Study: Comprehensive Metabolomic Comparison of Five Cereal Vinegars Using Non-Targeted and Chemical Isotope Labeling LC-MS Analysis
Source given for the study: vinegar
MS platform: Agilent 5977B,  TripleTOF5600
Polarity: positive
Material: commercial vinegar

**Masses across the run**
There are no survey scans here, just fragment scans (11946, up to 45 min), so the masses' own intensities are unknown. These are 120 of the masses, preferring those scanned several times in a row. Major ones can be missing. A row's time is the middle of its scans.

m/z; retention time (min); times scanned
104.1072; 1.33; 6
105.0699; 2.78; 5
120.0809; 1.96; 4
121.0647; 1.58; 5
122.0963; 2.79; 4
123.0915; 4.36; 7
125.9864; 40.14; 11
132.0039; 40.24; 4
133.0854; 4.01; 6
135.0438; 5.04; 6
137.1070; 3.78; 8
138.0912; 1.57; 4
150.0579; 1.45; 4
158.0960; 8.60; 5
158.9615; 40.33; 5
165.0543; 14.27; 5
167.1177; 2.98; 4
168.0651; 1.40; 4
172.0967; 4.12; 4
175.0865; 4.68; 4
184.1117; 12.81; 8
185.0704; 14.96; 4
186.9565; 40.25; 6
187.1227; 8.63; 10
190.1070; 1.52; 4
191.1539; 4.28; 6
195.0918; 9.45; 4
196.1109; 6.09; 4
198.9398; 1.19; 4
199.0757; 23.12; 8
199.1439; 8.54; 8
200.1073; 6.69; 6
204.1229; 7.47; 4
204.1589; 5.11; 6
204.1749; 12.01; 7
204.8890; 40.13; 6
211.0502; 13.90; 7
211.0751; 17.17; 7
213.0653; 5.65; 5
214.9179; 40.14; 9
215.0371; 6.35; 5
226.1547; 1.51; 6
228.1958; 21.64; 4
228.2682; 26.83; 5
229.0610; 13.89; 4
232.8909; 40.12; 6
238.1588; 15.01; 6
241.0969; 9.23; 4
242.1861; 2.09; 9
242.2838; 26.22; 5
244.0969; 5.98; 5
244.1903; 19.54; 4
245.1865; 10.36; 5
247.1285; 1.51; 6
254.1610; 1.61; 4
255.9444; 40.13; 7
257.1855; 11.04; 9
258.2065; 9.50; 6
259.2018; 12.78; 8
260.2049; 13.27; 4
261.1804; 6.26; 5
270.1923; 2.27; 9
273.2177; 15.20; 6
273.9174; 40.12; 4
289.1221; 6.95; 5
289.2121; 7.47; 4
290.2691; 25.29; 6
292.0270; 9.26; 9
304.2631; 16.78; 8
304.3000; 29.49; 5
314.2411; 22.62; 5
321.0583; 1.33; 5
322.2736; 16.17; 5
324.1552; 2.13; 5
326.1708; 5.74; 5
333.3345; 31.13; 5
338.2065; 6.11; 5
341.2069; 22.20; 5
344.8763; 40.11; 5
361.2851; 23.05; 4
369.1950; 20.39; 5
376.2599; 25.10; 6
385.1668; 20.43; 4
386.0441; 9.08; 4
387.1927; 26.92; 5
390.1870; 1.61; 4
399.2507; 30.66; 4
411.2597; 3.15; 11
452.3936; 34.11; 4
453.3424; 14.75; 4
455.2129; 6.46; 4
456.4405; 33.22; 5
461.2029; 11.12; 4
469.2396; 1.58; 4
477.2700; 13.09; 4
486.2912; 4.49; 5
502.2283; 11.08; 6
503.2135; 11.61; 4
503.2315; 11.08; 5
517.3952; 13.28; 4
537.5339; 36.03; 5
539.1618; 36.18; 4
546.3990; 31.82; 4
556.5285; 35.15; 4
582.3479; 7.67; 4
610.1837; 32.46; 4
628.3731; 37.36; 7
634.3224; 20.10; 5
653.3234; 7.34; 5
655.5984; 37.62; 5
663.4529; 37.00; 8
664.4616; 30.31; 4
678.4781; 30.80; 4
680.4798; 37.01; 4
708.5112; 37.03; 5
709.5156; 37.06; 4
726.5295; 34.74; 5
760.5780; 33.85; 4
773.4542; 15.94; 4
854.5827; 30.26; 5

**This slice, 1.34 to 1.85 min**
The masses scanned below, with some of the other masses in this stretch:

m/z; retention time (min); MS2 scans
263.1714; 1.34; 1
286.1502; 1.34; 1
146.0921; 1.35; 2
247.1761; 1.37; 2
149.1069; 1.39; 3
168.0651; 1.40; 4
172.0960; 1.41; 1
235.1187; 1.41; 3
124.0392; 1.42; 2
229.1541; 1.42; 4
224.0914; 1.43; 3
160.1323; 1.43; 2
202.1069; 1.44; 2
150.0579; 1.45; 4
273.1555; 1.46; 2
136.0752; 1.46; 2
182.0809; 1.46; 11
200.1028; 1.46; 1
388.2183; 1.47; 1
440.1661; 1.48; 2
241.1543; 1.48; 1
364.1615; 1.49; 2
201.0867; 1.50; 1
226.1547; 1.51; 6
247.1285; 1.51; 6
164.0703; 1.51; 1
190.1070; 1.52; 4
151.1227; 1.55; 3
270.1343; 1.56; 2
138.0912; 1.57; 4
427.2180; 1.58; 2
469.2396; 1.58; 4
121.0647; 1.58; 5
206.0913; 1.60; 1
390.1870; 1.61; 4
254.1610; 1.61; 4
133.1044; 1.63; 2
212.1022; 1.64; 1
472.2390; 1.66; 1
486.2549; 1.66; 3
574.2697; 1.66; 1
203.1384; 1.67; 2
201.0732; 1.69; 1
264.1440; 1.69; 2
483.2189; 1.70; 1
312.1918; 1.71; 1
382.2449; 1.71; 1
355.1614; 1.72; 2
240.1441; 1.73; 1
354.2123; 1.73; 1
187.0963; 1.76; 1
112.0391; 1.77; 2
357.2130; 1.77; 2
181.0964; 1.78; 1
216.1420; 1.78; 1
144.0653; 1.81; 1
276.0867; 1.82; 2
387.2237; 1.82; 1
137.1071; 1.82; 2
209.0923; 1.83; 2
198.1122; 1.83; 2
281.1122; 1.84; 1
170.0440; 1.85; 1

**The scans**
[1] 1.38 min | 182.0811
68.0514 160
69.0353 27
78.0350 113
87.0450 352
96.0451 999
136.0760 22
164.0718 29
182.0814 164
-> Best ion formula, uncertain: C9H12NO3+. Estimated probability 0.69.
Peak assignments: 182.0814: C9H12NO3+ precursor; 96.0451: C5H6NO+ loss of C4H6O2; 87.0450: C4H7O2+ loss of C5H5NO; 78.0350: C5H4N+

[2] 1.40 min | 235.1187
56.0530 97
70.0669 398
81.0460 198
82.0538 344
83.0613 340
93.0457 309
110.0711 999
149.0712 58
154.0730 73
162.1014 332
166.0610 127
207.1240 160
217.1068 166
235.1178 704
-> Neutral formula C11H14N4O2 ([M+H]+); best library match Cyclo(his-pro), SMILES O=C1NC(Cc2cnc[nH]2)C(=O)N2CCCC12. Class: Organic acids and derivatives / Carboxylic acids and derivatives.
Peak assignments: 235.1178: C11H15N4O2+ precursor; 207.1240: C10H15N4O+ loss of CO; 166.0610: C7H8N3O2+ loss of C4H7N; 149.0712: C8H9N2O+ loss of C3H6N2O; 110.0711: C5H8N3+; 93.0457: C5H5N2+; 83.0613: C4H7N2+; 81.0460: C4H5N2+

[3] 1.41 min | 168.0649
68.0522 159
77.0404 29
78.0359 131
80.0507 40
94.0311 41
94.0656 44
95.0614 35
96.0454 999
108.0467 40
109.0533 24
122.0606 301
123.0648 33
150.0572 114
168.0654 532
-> C8H10NO3+; most likely C8H9NO3 as [M+H]+. No structure assigned. Estimated probability 0.92. Class: Pyridines and derivatives. A better scan would help confirm this.
Peak assignments: 168.0654: C8H10NO3+ precursor; 122.0606: C7H8NO+ loss of CH2O2; 96.0454: C5H6NO+ loss of C3H4O2; 94.0656: C6H8N+ loss of C2H2O3; 80.0507: C5H6N+ loss of C3H4O3

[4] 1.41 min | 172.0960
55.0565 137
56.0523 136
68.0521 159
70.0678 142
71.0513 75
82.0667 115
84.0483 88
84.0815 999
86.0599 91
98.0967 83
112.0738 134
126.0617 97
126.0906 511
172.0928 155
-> Precursor loses CH2O2 to 126.0906. Formula candidates: C8H14NO3+ 0.92. If right, neutral C8H13NO3, [M+H]+. If C8H14NO3+: fragments: 126.0906 C7H12NO+, 98.0967 C6H12N+, 86.0599 C4H8NO+, 84.0815 C5H10N+. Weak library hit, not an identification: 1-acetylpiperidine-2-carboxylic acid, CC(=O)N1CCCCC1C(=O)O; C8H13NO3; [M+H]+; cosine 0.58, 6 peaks.

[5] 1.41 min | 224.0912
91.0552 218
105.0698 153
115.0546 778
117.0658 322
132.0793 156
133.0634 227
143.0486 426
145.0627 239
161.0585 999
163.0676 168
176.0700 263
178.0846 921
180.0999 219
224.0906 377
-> Best ion formula, uncertain: C11H14NO4+. The call may need more than this one scan.

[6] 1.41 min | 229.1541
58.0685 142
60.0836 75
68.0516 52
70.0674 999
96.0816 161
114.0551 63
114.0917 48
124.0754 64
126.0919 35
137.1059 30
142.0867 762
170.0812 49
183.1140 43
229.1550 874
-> Best ion formula, uncertain: C11H21N2O3+. Another ion of the same compound would help confirm this.

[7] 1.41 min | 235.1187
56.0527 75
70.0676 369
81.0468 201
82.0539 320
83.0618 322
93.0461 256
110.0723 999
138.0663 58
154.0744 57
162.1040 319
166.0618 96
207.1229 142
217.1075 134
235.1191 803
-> Cyclo(his-pro), C11H14N4O2, [M+H]+, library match (level 2). SMILES O=C1NC(Cc2cnc[nH]2)C(=O)N2CCCC12. (Organic acids and derivatives > Carboxylic acids and derivatives).
Peak assignments: 235.1191: C11H15N4O2+ precursor; 217.1075: C11H13N4O+ loss of H2O; 166.0618: C7H8N3O2+ loss of C4H7N; 138.0663: C6H8N3O+ loss of C5H7NO; 110.0723: C5H8N3+; 93.0461: C5H5N2+

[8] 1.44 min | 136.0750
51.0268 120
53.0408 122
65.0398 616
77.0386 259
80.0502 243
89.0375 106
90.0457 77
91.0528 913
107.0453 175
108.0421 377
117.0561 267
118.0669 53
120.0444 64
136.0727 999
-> Precursor loses CH3NO to 91.0528. By mass alone: 80.0502 C5H6N+, 77.0386 C6H5+, 65.0398 C5H5+. No confident formula. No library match.

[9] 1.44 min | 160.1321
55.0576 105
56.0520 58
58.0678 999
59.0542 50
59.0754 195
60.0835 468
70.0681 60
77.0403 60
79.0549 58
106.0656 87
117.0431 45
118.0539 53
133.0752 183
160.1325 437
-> The ion is C8H18NO2+. Much of the strong signal is not assigned to this ion.

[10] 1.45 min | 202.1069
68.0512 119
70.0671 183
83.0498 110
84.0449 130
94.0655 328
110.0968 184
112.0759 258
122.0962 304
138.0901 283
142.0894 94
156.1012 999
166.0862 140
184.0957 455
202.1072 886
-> C9H16NO4+; most likely C9H15NO4 as [M+H]+. No structure assigned. Estimated probability 0.96.
Peak assignments: 202.1072: C9H16NO4+ precursor; 166.0862: C9H12NO2+ loss of 2 H2O; 156.1012: C8H14NO2+ loss of CH2O2; 122.0962: C8H12N+ loss of CH4O4; 112.0759: C6H10NO+ loss of C3H6O3; 110.0968: C7H12N+ loss of C2H4O4; 94.0655: C6H8N+; 84.0449: C4H6NO+; 83.0498: C5H7O+

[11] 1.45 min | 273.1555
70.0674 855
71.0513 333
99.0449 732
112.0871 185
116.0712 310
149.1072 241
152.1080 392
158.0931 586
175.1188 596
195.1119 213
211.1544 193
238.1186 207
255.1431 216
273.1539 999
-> Precursor loses H2O + NH3 to 238.1186. By mass alone: 149.1072 C9H13N2+, 116.0712 C5H10NO2+. No confident formula. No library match.

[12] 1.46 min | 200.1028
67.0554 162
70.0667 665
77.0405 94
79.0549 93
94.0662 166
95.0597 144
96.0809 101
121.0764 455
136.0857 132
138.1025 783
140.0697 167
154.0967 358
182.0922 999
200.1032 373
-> The ion is C8H14N3O3+. Estimated probability 0.99.
Peak assignments: 200.1032: C8H14N3O3+ precursor; 182.0922: C8H12N3O2+ loss of H2O; 154.0967: C7H12N3O+ loss of CH2O2; 138.1025: C7H12N3+ loss of CH2O3; 121.0764: C7H9N2+ loss of CH5NO3; 96.0809: C6H10N+; 95.0597: C5H7N2+; 94.0662: C6H8N+; 79.0549: C6H7+; 67.0554: C5H7+

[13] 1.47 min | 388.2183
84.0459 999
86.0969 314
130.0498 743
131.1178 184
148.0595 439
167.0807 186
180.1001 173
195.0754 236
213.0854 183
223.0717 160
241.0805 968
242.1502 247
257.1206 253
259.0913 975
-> C16H30N5O6+; most likely C16H29N5O6 as [M+H]+. No structure assigned. Estimated probability 0.82.
Peak assignments: 242.1502: C11H20N3O3+; 241.0805: C8H11N5O4+•; 213.0854: C7H11N5O3+•; 131.1178: C6H15N2O+; 130.0498: C5H8NO3+; 86.0969: C5H12N+

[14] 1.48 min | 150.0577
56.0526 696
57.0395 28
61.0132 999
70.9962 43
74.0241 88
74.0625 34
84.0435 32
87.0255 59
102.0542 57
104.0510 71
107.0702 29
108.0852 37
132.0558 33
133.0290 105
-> The ion is C5H12NO2S+. A better scan would help confirm this. Much of the strong signal is not assigned to this ion.

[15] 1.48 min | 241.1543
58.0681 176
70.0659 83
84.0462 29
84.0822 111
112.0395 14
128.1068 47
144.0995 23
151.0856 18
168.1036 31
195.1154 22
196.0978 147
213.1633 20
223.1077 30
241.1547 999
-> Best ion formula, uncertain: C12H21N2O3+. The call may need more than this one scan.

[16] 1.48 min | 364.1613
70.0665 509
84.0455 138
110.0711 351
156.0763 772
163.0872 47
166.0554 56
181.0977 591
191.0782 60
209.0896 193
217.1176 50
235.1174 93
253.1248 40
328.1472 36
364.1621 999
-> C16H22N5O5+; most likely C16H21N5O5 as [M+H]+. No structure assigned. Estimated probability 0.87. Class: Polypeptides.
Peak assignments: 364.1621: C16H22N5O5+ precursor; 209.0896: C5H13N4O5+; 191.0782: C5H11N4O4+; 181.0977: C9H13N2O2+; 163.0872: C9H11N2O+; 156.0763: C6H10N3O2+; 110.0711: C5H8N3+; 84.0455: C4H6NO+
Possible structures (probability): O=C1CCC(C(=O)N2CCCC2C(=O)NC(Cc2cnc[nH]2)C(=O)O)N1 as [M+H]+ (in silico): 0.17; NC(CCC(=O)O)C(=O)N1CCCC1C(=O)NC(Cc1cnc[nH]1)C(=O)O as [M+H-H2O]+: 0.08; O=C1CCC(C(=O)NC(CC2C=NC=N2)C(=O)N2CCCC2C(=O)O)N1 as [M+H]+: 0.03; not listed: 0.72

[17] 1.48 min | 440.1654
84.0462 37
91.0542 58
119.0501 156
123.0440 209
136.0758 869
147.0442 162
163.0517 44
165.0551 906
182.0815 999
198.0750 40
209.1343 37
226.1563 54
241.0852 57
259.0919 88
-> C19H26N3O9+; most likely C19H25N3O9 as [M+H]+. No structure assigned. Estimated probability 0.97. Class: Carboxylic acids and derivatives.
Peak assignments: 259.0919: C10H15N2O6+; 226.1563: C11H20N3O2+; 182.0815: C9H12NO3+; 165.0551: C9H9O3+; 163.0517: C8H7N2O2+; 147.0442: C9H7O2+; 136.0758: C8H10NO+; 123.0440: C7H7O2+; 119.0501: C8H7O+; 91.0542: C7H7+
Possible structures for C19H25N3O9 [M+H]+ (probability): Glu-Glu-Tyr, NC(CCC(=O)O)C(=O)NC(CCC(=O)O)C(=O)NC(Cc1ccc(O)cc1)C(=O)O: 0.43; not listed: 0.57

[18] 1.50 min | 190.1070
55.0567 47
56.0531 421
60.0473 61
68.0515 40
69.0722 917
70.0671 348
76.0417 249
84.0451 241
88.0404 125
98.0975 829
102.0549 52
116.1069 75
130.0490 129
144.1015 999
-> Best ion formula, uncertain: C8H16NO4+. Another ion of the same compound would help confirm this. Estimated probability 0.88.
Peak assignments: 144.1015: C7H14NO2+ loss of CH2O2; 130.0490: C5H8NO3+ loss of C3H8O; 116.1069: C6H14NO+ loss of C2H2O3; 102.0549: C4H8NO2+ loss of C4H8O2; 98.0975: C6H12N+ loss of C2H4O4; 88.0404: C3H6NO2+; 84.0451: C4H6NO+

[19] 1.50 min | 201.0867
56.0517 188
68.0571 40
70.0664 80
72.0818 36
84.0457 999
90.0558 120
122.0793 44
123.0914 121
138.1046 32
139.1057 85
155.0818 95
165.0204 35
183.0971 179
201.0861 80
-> Best ion formula, uncertain: C8H13N2O4+. The call may need more than this one scan. Estimated probability 0.84.
Peak assignments: 201.0861: C8H13N2O4+ precursor; 155.0818: C7H11N2O2+ loss of CH2O2; 123.0914: C7H11N2+ loss of CH2O4; 90.0558: C3H8NO2+; 84.0457: C4H6NO+; 70.0664: C4H8N+
Possible structures (probability): 2-[[(2S)-5-oxopyrrolidine-2-carbonyl]amino]propanoic acid, CC(NC(=O)C1CCC(=O)N1)C(=O)O as [M+H]+: 0.28; r-glutamyl alanine, CC(NC(=O)C(N)CCC(=O)O)C(=O)O as [M+H-H2O]+: 0.07; not listed: 0.65

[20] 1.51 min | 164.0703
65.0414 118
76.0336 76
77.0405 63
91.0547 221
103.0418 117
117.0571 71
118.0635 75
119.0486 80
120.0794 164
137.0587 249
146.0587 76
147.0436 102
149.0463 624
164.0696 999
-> The ion is C9H10NO2+. Another ion of the same compound would help confirm this.

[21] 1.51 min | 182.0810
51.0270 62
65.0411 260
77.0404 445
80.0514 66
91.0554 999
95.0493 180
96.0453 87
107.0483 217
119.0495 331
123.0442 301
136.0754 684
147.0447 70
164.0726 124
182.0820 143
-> [M+H]+ of C9H11NO3, probably Tyrosine, NC(Cc1ccc(O)cc1)C(=O)O. Estimated probability 0.87. Class: Carboxylic acids and derivatives.
Peak assignments: 182.0820: C9H12NO3+ precursor; 147.0447: C9H7O2+ loss of H2O + NH3; 136.0754: C8H10NO+ tyrosine immonium; 123.0442: C7H7O2+ loss of C2H5NO; 119.0495: C8H7O+ loss of CH5NO2; 107.0483: C7H7O+ hydroxybenzyl; 96.0453: C5H6NO+ loss of C4H6O2; 95.0493: C6H7O+ (*c1ccc(O)cc1); 91.0554: C7H7+ benzyl/tropylium
Possible structures for C9H11NO3 [M+H]+ (probability): Tyrosine, NC(Cc1ccc(O)cc1)C(=O)O: 0.87; not listed: 0.13

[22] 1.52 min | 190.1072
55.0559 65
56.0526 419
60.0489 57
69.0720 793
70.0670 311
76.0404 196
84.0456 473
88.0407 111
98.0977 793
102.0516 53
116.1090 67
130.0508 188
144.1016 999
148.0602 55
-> The ion is C8H16NO4+. Estimated probability 0.98. Class: Carboxylic acids and derivatives. A better scan would help confirm this.
Peak assignments: 148.0602: C5H10NO4+ loss of C3H6; 144.1016: C7H14NO2+ loss of CH2O2; 130.0508: C5H8NO3+ loss of C3H8O; 98.0977: C6H12N+ loss of C2H4O4; 84.0456: C4H6NO+; 76.0404: C2H6NO2+

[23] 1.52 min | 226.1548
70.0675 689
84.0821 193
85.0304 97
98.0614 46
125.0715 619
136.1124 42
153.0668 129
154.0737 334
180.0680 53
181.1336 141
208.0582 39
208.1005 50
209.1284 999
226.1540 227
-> C11H20N3O2+; most likely C11H19N3O2 as [M+H]+. No structure assigned. Estimated probability 0.81. Class: Carboxylic acids and derivatives.
Peak assignments: 226.1540: C11H20N3O2+ precursor; 209.1284: C11H17N2O2+ loss of NH3; 181.1336: C10H17N2O+ loss of CH3NO; 154.0737: C7H10N2O2+•; 153.0668: C7H9N2O2+ loss of C4H11N; 136.1124: C9H14N+ loss of C2H6N2O2; 125.0715: C6H9N2O+; 98.0614: C5H8NO+; 84.0821: C5H10N+

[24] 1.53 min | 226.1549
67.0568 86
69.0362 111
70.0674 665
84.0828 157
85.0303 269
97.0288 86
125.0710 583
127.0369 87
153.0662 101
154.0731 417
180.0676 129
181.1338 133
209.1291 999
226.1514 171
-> Best ion formula, uncertain: C11H20N3O2+. A better scan would help confirm this. Estimated probability 0.73.
Peak assignments: 209.1291: C11H17N2O2+ loss of NH3; 181.1338: C10H17N2O+ loss of CH3NO; 154.0731: C7H10N2O2+•; 153.0662: C7H9N2O2+ loss of C4H11N; 125.0710: C6H9N2O+; 97.0288: C5H5O2+

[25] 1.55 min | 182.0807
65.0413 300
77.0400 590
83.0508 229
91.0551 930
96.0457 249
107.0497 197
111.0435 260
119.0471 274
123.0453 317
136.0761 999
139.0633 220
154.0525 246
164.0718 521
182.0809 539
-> C9H12NO3+; most likely C9H11NO3 as [M+H]+. No structure assigned. Estimated probability 0.83.
Peak assignments: 182.0809: C9H12NO3+ precursor; 164.0718: C9H10NO2+ loss of H2O; 139.0633: C7H9NO2+•; 136.0761: C8H10NO+ loss of CH2O2; 123.0453: C7H7O2+ loss of C2H5NO; 111.0435: C6H7O2+ loss of C3H5NO; 107.0497: C7H7O+ loss of C2H5NO2; 96.0457: C5H6NO+ loss of C4H6O2; 91.0551: C7H7+ loss of C2H5NO3

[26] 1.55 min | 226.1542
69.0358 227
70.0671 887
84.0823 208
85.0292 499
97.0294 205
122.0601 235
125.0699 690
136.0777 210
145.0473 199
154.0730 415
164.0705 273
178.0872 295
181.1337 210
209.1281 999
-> Best ion formula, uncertain: C11H20N3O2+.

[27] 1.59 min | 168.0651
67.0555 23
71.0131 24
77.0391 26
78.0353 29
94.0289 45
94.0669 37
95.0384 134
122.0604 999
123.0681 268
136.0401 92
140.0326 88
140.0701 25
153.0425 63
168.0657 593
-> C8H10NO3+; most likely C8H9NO3 as [M+H]+. No structure assigned. Estimated probability 0.98. Class: Pyridines and derivatives.
Peak assignments: 168.0657: C8H10NO3+ precursor; 136.0401: C7H6NO2+ loss of CH4O; 123.0681: C7H9NO+•; 122.0604: C7H8NO+ loss of CH2O2; 94.0289: C5H4NO+ loss of C3H6O2

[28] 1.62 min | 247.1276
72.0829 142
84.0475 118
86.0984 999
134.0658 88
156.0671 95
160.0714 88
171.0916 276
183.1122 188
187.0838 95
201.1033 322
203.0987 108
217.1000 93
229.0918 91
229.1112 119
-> Best ion formula, uncertain: C10H19N2O5+. Much of the strong signal is not assigned to this ion.

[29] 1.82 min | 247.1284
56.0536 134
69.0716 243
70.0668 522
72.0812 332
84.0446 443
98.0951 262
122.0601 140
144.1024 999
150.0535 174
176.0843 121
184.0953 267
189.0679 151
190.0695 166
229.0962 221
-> C10H19N2O5+; most likely C10H18N2O5 as [M+H]+. No structure assigned. A better scan would help confirm this. Estimated probability 0.72.
Peak assignments: 229.0962: C10H15NO5+•; 144.1024: C7H14NO2+; 122.0601: C7H8NO+; 84.0446: C4H6NO+; 72.0812: C4H10N+
Possible structures for C10H18N2O5 [M+H]+ (probability): gamma-glutamylvaline, CC(C)C(NC(=O)CCC(N)C(=O)O)C(=O)O: 0.29; not listed: 0.71

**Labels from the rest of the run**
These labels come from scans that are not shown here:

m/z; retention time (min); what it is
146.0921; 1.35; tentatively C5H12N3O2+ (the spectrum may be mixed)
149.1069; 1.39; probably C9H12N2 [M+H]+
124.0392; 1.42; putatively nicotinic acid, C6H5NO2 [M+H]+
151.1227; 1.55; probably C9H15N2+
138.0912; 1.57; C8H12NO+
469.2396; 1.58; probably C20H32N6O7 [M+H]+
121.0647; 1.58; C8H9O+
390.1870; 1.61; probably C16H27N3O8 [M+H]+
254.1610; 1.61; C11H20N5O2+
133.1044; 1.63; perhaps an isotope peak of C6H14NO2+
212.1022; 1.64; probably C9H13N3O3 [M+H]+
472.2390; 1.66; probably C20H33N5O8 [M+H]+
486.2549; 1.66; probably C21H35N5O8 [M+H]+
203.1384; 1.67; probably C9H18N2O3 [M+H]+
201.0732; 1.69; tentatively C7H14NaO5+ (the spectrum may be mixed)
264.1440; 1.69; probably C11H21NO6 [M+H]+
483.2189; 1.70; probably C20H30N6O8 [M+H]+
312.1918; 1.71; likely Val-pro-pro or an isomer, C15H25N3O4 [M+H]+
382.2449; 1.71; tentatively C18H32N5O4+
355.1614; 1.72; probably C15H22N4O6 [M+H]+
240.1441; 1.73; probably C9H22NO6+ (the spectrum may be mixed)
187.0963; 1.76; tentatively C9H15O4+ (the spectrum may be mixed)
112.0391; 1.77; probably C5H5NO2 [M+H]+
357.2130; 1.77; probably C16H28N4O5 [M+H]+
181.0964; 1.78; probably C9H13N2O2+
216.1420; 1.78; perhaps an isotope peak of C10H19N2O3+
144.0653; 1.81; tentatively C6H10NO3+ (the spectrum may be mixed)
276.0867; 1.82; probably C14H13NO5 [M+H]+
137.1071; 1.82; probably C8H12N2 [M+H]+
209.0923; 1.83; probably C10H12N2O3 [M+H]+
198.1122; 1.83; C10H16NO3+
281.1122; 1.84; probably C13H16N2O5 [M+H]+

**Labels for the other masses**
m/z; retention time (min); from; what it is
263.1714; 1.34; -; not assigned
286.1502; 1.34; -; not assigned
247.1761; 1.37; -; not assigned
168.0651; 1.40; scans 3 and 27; probably C8H9NO3 [M+H]+
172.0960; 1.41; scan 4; not assigned
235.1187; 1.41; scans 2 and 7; putatively Cyclo(his-pro), C11H14N4O2 [M+H]+
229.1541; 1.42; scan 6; tentatively C11H21N2O3+
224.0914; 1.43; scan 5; tentatively C11H14NO4+
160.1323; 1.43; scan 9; probably C8H18NO2+ (the spectrum may be mixed)
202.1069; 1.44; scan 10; probably C9H15NO4 [M+H]+
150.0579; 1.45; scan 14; probably C5H12NO2S+ (the spectrum may be mixed)
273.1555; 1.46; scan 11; not assigned
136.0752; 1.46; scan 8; not assigned
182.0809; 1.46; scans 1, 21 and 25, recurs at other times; likely Tyrosine, C9H11NO3 [M+H]+ (perhaps background, or a peak's tail)
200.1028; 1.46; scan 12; C8H14N3O3+
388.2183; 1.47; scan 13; probably C16H29N5O6 [M+H]+
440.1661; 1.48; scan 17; probably C19H25N3O9 [M+H]+
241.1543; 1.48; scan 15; tentatively C12H21N2O3+
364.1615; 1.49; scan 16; probably C16H21N5O5 [M+H]+
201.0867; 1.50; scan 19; tentatively C8H13N2O4+
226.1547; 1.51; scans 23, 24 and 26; probably C11H19N3O2 [M+H]+
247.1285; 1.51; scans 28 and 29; probably C10H18N2O5 [M+H]+
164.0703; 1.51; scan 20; probably C9H10NO2+
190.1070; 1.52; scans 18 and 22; tentatively C8H16NO4+
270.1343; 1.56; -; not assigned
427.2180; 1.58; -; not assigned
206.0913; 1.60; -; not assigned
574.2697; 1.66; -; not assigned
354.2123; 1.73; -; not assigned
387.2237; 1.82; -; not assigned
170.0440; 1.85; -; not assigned